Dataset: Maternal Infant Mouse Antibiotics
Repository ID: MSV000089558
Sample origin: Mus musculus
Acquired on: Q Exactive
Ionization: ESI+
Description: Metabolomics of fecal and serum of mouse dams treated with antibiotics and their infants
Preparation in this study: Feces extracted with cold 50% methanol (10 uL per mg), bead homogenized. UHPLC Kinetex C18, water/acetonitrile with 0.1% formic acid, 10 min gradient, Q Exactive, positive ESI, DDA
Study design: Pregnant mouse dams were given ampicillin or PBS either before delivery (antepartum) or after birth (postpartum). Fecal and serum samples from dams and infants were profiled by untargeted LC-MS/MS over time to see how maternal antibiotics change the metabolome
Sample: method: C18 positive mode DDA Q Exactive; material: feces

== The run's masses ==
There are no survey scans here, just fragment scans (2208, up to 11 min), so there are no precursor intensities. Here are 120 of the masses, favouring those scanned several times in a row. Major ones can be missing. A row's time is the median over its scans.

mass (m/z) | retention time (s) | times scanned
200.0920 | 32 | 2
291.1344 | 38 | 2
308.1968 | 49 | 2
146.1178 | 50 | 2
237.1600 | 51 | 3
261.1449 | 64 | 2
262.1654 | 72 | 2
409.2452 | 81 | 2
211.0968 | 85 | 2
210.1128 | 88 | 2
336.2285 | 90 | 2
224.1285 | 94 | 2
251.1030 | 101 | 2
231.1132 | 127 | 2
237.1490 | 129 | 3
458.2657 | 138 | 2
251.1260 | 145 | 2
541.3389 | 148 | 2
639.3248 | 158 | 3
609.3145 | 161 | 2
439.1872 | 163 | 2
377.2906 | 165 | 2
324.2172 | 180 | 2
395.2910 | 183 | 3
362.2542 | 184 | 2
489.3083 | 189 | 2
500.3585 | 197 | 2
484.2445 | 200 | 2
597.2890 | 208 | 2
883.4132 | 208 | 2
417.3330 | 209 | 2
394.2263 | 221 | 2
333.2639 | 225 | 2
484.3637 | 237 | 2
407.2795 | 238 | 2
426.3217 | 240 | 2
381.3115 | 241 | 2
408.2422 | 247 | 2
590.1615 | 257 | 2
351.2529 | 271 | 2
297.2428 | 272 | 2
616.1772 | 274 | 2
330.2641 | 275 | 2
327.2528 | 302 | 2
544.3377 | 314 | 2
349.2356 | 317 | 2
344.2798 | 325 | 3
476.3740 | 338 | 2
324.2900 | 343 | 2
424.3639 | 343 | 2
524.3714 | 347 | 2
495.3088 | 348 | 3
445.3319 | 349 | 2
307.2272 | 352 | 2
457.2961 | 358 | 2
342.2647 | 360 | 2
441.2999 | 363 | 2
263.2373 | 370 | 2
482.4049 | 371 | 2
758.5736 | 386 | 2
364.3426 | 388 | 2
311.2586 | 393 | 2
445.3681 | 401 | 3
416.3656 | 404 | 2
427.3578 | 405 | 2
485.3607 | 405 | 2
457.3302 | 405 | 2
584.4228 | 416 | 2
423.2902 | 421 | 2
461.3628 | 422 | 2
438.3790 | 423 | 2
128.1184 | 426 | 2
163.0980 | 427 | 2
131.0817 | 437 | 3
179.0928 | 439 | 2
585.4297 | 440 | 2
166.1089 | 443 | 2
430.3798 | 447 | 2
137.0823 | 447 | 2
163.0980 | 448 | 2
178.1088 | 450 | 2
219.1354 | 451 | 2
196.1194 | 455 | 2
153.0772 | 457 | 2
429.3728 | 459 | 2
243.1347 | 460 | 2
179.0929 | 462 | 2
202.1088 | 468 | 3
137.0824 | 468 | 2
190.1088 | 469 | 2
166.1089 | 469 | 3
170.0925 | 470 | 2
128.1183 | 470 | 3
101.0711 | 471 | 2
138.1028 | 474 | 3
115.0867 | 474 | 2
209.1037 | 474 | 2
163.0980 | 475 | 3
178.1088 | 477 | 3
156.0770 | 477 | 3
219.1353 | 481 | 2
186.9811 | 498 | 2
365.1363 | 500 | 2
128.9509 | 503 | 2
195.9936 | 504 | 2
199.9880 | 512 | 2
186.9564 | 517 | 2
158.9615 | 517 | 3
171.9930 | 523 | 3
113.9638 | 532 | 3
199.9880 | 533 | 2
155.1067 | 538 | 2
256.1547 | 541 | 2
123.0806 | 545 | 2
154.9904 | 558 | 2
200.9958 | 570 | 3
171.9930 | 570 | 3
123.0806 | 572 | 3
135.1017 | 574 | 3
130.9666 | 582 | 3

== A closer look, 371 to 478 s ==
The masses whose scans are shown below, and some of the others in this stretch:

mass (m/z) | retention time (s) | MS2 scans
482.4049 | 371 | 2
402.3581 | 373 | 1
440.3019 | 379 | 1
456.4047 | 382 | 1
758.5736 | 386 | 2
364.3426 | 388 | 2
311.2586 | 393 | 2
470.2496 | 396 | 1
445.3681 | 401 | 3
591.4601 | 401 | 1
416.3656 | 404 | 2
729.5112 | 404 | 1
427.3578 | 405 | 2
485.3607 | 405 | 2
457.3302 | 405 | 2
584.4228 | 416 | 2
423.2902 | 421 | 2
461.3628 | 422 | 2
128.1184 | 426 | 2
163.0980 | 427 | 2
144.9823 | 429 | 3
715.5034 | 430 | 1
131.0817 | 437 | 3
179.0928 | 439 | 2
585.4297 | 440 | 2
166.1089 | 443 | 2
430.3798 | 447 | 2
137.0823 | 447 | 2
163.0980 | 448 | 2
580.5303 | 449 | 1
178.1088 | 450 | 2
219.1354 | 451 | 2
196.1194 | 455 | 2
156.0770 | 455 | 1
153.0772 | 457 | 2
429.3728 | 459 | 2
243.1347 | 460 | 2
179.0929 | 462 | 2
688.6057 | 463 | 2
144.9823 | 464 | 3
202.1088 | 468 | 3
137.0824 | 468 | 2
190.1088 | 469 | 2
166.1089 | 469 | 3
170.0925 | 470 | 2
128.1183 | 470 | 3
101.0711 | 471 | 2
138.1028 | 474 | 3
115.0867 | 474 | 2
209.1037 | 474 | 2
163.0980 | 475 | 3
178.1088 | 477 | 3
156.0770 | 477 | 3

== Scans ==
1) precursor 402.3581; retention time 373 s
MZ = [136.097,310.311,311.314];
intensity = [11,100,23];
Best ion formula, uncertain: C23H48NO4+. Estimated probability 0.69.
Fragment ions:
  310.311 = C20H40NO+ (C3H8O3 lost)
  136.097 = C5H14NO3+

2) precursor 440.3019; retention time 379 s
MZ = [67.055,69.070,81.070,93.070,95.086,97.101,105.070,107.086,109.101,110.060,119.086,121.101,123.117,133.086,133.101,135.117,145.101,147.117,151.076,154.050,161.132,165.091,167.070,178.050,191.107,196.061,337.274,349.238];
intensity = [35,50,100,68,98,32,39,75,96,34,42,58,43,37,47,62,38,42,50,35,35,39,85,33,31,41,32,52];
Best ion formula, uncertain: C24H42NO6+. This ion alone may not settle the call. Estimated probability 0.68.
Fragment ions:
  349.238 = C21H33O4+ (C3H9NO2 lost)
  337.274 = C21H37O3+ (C3H5NO3 lost)
  196.061 = C9H10NO4+
  191.107 = C12H15O2+
  178.050 = C9H8NO3+
  167.070 = C9H11O3+
  165.091 = C10H13O2+
  161.132 = C12H17+
  154.050 = C7H8NO3+
  151.076 = C9H11O2+
  147.117 = C11H15+
  145.101 = C11H13+
  135.117 = C10H15+
  133.101 = C10H13+
  123.117 = C9H15+
  119.086 = C9H11+
  110.060 = C6H8NO+
  109.101 = C8H13+
  107.086 = C8H11+
  105.070 = C8H9+
  97.101 = C7H13+
  95.086 = C7H11+
  93.070 = C7H9+
  81.070 = C6H9+
  69.070 = C5H9+
  67.055 = C5H7+

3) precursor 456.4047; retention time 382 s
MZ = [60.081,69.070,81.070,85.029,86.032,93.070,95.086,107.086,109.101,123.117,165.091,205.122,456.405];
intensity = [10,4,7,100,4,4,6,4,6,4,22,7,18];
[M+H]+ of CAR 20:0, C27H53NO4 (rule-based lipid annotation).
Fragment ions:
  456.405 = C27H54NO4+ (precursor)
  205.122 = C13H17O2+
  165.091 = C10H13O2+
  109.101 = C8H13+
  107.086 = C8H11+
  95.086 = C7H11+
  85.029 = C4H5O2+
  81.070 = C6H9+
  60.081 = C3H10N+

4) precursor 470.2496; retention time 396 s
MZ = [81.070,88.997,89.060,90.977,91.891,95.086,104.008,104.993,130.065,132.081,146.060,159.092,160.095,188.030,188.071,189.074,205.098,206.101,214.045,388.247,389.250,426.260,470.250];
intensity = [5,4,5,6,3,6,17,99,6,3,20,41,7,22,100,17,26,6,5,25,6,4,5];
Low-mass fragments fit 159.092 C10H11N2+, 130.065 C9H8N+, 95.086 C7H11+, 89.060 C4H9O2+. Possible markers: 159.092 (tryptophan immonium).

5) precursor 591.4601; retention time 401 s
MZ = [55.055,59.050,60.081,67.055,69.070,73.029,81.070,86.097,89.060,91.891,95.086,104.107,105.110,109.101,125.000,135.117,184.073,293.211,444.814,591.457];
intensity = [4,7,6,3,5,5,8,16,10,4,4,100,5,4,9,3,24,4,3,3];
Low-mass fragments fit 104.107 C5H14NO+, 89.060 C4H9O2+, 86.097 C5H12N+, 81.070 C6H9+, 73.029 C3H5O2+, 60.081 C3H10N+, 59.050 C3H7O+. Possible markers: 104.107 (choline).

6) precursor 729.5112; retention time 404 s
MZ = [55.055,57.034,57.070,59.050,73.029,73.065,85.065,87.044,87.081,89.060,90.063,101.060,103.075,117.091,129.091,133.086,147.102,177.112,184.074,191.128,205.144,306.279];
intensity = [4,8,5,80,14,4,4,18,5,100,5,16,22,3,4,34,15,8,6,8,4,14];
Candidate ion formulas, none certain: C35H73N2O13+ 0.08. Low-mass fragments fit 147.102 C7H15O3+, 133.086 C6H13O3+, 103.075 C5H11O2+, 101.060 C5H9O2+, 89.060 C4H9O2+, 87.081 C5H11O+, 87.044 C4H7O2+, 73.029 C3H5O2+, 59.050 C3H7O+, 57.070 C4H9+, 57.034 C3H5O+. Possible markers: 133.086 (polyethylene glycol unit), 89.060 (polyethylene glycol unit).

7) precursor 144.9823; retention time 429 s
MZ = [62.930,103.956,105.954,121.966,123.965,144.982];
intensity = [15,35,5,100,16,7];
Reads as inorganic or metal-containing ion. Estimated probability 0.80.

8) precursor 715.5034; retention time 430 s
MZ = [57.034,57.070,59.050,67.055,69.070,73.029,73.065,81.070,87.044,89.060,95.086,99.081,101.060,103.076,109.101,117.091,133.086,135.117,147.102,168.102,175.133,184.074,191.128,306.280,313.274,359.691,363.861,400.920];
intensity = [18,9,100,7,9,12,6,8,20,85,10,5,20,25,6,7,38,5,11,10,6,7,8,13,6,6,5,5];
Best ion formula, uncertain: C35H72NO13+. The selected precursor is its M+1 isotope peak. Estimated probability 0.66.

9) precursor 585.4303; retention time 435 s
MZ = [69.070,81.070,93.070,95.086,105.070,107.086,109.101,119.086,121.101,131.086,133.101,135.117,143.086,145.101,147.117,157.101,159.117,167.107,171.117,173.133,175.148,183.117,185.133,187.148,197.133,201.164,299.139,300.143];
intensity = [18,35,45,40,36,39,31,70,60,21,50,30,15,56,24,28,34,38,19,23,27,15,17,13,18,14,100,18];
[M+H]+ of C40H56O3; best candidate, uncertain: Antheraxanthin, CC(C=CC=C(C)C=CC1=C(C)CC(O)CC1(C)C)=CC=CC=C(C)C=CC=C(C)C=CC12OC1(C)CC(O)CC2(C)C. Estimated probability 0.51. Likely class: Prenol lipids.
Possible structures for C40H56O3 [M+H]+ (probability):
  0.51 Antheraxanthin, CC(C=CC=C(C)C=CC1=C(C)CC(O)CC1(C)C)=CC=CC=C(C)C=CC=C(C)C=CC12OC1(C)CC(O)CC2(C)C
  0.14 Flavoxanthin, CC(C=CC=C(C)C=CC1C(C)=CC(O)CC1(C)C)=CC=CC=C(C)C=CC=C(C)C1C=C2C(C)(C)CC(O)CC2(C)O1
  0.07 CC(C=CC=C(C)C=CC1C(C)=CC(O)CC1(C)C)=CC=CC=C(C)C=CC=C(C)C=CC1(O)C(C)=CC(O)CC1(C)C
  0.28 other
Fragment ions:
  201.164 = C15H21+
  197.133 = C15H17+
  187.148 = C14H19+
  185.133 = C14H17+
  183.117 = C14H15+
  175.148 = C13H19+
  173.133 = C13H17+
  171.117 = C13H15+
  167.107 = C10H15O2+
  159.117 = C12H15+
  157.101 = C12H13+
  147.117 = C11H15+
  145.101 = C11H13+
  143.086 = C11H11+
  135.117 = C10H15+
  133.101 = C10H13+
  131.086 = C10H11+
  119.086 = C9H11+
  109.101 = C8H13+
  107.086 = C8H11+
  105.070 = C8H9+
  95.086 = C7H11+
  93.070 = C7H9+
  81.070 = C6H9+
  69.070 = C5H9+

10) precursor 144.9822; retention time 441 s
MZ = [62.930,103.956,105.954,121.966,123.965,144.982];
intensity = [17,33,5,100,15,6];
Reads as inorganic or metal-containing ion. Estimated probability 0.80.

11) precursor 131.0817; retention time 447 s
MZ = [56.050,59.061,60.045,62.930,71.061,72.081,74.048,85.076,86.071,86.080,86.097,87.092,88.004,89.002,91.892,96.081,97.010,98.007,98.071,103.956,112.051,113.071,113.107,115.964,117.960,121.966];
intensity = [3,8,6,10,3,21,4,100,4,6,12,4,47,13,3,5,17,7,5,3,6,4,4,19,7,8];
Ion C5H11N2O2+, likely [M+H]+ of C5H10N2O2; structure open. This scan alone may not settle the call. Estimated probability 0.85.
Fragment ions:
  87.092 = C4H11N2+ (CO2 lost)
  85.076 = C4H9N2+ (CH2O2 lost)
  72.081 = C4H10N+ (CHNO2 lost)
  60.045 = C2H6NO+ (C3H5NO lost)
  59.061 = C2H7N2+ (C3H4O2 lost)

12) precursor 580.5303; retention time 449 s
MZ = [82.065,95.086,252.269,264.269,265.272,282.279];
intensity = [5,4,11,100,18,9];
Ion C36H70NO4+, likely [M+H]+ of C36H69NO4; structure open. Estimated probability 0.90.
Fragment ions:
  282.279 = C18H36NO+
  264.269 = C18H34N+
  252.269 = C17H34N+
  82.065 = C5H8N+

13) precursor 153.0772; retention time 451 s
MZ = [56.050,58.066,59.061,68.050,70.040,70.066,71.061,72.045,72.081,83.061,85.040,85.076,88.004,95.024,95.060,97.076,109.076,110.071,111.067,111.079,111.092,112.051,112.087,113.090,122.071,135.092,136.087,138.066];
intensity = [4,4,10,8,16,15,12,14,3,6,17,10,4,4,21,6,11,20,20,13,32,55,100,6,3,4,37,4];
Best ion formula, uncertain: C6H9N4O+. Estimated probability 0.85.
Fragment ions:
  112.051 = C4H6N3O+ (C2H3N lost)
  111.067 = C4H7N4+ (C2H2O lost)
  110.071 = C5H8N3+ (HNCO lost)
  97.076 = C5H9N2+ (CN2O lost)
  95.060 = C5H7N2+ (CH2N2O lost)
  85.076 = C4H9N2+ (C2N2O lost)
  85.040 = C3H5N2O+ (C3H4N2 lost)
  83.061 = C4H7N2+ (C2H2N2O lost)
  72.045 = C3H6NO+ (C3H3N3 lost)
  71.061 = C3H7N2+ (C3H2N2O lost)
  70.066 = C4H8N+ (C2HN3O lost)
  68.050 = C4H6N+ (C2H3N3O lost)
  59.061 = C2H7N2+ (C4H2N2O lost)

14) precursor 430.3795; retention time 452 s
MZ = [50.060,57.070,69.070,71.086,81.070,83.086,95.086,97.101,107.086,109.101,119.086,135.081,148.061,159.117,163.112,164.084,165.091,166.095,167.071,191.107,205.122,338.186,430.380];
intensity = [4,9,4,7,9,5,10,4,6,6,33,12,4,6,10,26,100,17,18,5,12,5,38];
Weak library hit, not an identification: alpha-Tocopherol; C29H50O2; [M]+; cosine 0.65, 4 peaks. Low-mass fragments fit 167.071 C9H11O3+, 165.091 C10H13O2+, 163.112 C11H15O+, 159.117 C12H15+, 135.081 C9H11O+, 119.086 C9H11+, 109.101 C8H13+, 107.086 C8H11+, 95.086 C7H11+, 81.070 C6H9+, 71.086 C5H11+, 57.070 C4H9+.

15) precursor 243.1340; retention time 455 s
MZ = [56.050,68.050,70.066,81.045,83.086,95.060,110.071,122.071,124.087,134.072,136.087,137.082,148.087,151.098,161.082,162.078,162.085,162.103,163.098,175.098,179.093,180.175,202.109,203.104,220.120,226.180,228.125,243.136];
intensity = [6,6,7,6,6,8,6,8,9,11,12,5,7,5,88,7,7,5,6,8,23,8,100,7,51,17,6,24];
Low-mass fragments fit 163.098 C8H11N4+, 162.103 C9H12N3+, 161.082 C8H9N4+, 151.098 C7H11N4+, 148.087 C8H10N3+, 137.082 C6H9N4+, 136.087 C7H10N3+, 134.072 C7H8N3+, 124.087 C6H10N3+, 122.071 C6H8N3+, 110.071 C5H8N3+, 95.060 C5H7N2+, 83.086 C6H11+, 81.045 C4H5N2+, 70.066 C4H8N+, 68.050 C4H6N+, 56.050 C3H6N+.

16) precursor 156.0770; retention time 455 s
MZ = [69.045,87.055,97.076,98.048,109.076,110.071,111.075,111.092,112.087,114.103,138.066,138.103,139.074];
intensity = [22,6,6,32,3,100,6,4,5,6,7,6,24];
[M+H]+ of C6H9N3O2, probably histidine, NC(Cc1c[nH]cn1)C(=O)O. Estimated probability 0.78.
Possible structures for C6H9N3O2 [M+H]+ (probability):
  0.78 histidine, NC(Cc1c[nH]cn1)C(=O)O
  0.22 other
Fragment ions:
  139.074 = C6H9N3O+•
  138.066 = C6H8N3O+ (H2O lost)
  112.087 = C5H10N3+ (CO2 lost)
  110.071 = C5H8N3+ histidine immonium
  97.076 = C5H9N2+ (CHNO2 lost)
  87.055 = C3H7N2O+ (C3H3NO lost)
  69.045 = C3H5N2+ (C3H5NO2 lost)

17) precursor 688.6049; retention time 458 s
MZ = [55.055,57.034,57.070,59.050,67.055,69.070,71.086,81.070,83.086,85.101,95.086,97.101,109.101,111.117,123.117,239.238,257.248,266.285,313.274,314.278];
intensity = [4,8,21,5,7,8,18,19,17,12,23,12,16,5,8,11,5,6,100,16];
Low-mass fragments fit 123.117 C9H15+, 109.101 C8H13+, 97.101 C7H13+, 95.086 C7H11+, 85.101 C6H13+, 83.086 C6H11+, 81.070 C6H9+, 71.086 C5H11+, 69.070 C5H9+, 67.055 C5H7+, 59.050 C3H7O+, 57.070 C4H9+, 57.034 C3H5O+.

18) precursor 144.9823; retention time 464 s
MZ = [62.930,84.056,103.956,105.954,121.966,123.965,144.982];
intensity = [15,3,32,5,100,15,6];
Reads as inorganic or metal-containing ion. Estimated probability 0.80.

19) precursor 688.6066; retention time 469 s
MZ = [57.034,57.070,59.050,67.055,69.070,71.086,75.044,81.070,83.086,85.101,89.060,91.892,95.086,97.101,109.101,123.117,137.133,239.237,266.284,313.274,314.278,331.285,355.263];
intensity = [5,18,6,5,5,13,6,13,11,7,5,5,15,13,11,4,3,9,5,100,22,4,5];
Ion C40H82NO7+, likely [M+NH4]+ of C40H78O7; structure open. Estimated probability 0.90. Likely class: Glycerolipids.
Possible structures for C40H78O7 [M+NH4]+ (probability):
  0.06 CCCCCCCCCCCCCCCCCC(=O)OCC(O)COCC(O)COC(=O)CCCCCCCCCCCCCCC (in silico)
  0.04 CCCCCCCCCCCCCCCCCC(=O)OCC(COC(=O)CCCCCCCCCCCCCCC)OCC(O)CO
  0.04 CCCCCCCCCCCCCCCCCC(=O)OCC(CO)OC(CO)COC(=O)CCCCCCCCCCCCCCC
  0.86 other
Fragment ions:
  355.263 = C24H35O2+
  313.274 = C19H37O3+
  266.284 = C18H36N+
  239.237 = C16H31O+
  123.117 = C9H15+
  109.101 = C8H13+
  97.101 = C7H13+
  95.086 = C7H11+
  85.101 = C6H13+
  83.086 = C6H11+
  81.070 = C6H9+
  75.044 = C3H7O2+
  71.086 = C5H11+
  69.070 = C5H9+
  67.055 = C5H7+
  59.050 = C3H7O+
  57.070 = C4H9+
  57.034 = C3H5O+

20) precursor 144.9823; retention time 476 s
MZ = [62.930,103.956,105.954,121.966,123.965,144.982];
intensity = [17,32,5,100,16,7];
Reads as inorganic or metal-containing ion. Estimated probability 0.80.

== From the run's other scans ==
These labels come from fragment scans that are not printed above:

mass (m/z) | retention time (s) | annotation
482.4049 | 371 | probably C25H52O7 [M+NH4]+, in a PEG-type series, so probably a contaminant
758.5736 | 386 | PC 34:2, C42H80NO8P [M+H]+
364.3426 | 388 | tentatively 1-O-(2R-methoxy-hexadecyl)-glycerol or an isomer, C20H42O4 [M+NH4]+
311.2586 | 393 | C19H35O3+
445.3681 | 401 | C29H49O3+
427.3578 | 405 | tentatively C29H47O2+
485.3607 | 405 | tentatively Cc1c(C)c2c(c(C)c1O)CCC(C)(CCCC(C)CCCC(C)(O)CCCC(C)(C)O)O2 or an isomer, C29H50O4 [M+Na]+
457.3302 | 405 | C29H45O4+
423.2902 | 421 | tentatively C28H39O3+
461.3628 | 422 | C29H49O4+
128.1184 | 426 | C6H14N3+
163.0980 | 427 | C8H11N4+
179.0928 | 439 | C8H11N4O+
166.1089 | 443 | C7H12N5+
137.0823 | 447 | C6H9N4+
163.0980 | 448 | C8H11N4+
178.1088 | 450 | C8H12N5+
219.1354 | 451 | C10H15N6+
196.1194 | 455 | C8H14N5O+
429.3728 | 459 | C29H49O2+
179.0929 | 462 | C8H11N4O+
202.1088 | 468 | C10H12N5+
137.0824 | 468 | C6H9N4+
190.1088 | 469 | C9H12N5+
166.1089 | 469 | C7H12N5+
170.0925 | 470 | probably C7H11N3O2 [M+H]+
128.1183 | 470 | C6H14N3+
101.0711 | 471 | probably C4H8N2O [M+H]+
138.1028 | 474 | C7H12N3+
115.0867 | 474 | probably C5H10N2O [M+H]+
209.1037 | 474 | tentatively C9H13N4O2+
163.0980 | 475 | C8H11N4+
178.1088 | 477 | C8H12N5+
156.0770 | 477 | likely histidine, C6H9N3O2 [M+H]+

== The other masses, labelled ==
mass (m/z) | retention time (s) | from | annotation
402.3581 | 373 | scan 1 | tentatively C23H48NO4+
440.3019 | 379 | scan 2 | tentatively C24H42NO6+
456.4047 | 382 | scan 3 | CAR 20:0, C27H53NO4 [M+H]+
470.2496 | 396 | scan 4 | unknown
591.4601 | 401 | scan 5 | unknown
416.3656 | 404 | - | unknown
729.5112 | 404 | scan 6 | unknown
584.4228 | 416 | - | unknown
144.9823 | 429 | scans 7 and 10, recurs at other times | probably an inorganic or metal-containing ion (perhaps background, or a peak's tail)
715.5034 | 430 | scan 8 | perhaps an isotope peak of C35H72NO13+
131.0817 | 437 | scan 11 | probably C5H10N2O2 [M+H]+
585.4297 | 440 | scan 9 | tentatively Antheraxanthin, C40H56O3 [M+H]+
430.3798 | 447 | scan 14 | unknown
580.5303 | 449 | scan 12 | probably C36H69NO4 [M+H]+
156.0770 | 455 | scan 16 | likely histidine, C6H9N3O2 [M+H]+
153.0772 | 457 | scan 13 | tentatively C6H9N4O+
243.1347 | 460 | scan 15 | unknown
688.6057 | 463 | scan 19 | probably C40H78O7 [M+NH4]+
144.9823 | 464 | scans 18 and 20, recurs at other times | probably an inorganic or metal-containing ion (perhaps background, or a peak's tail)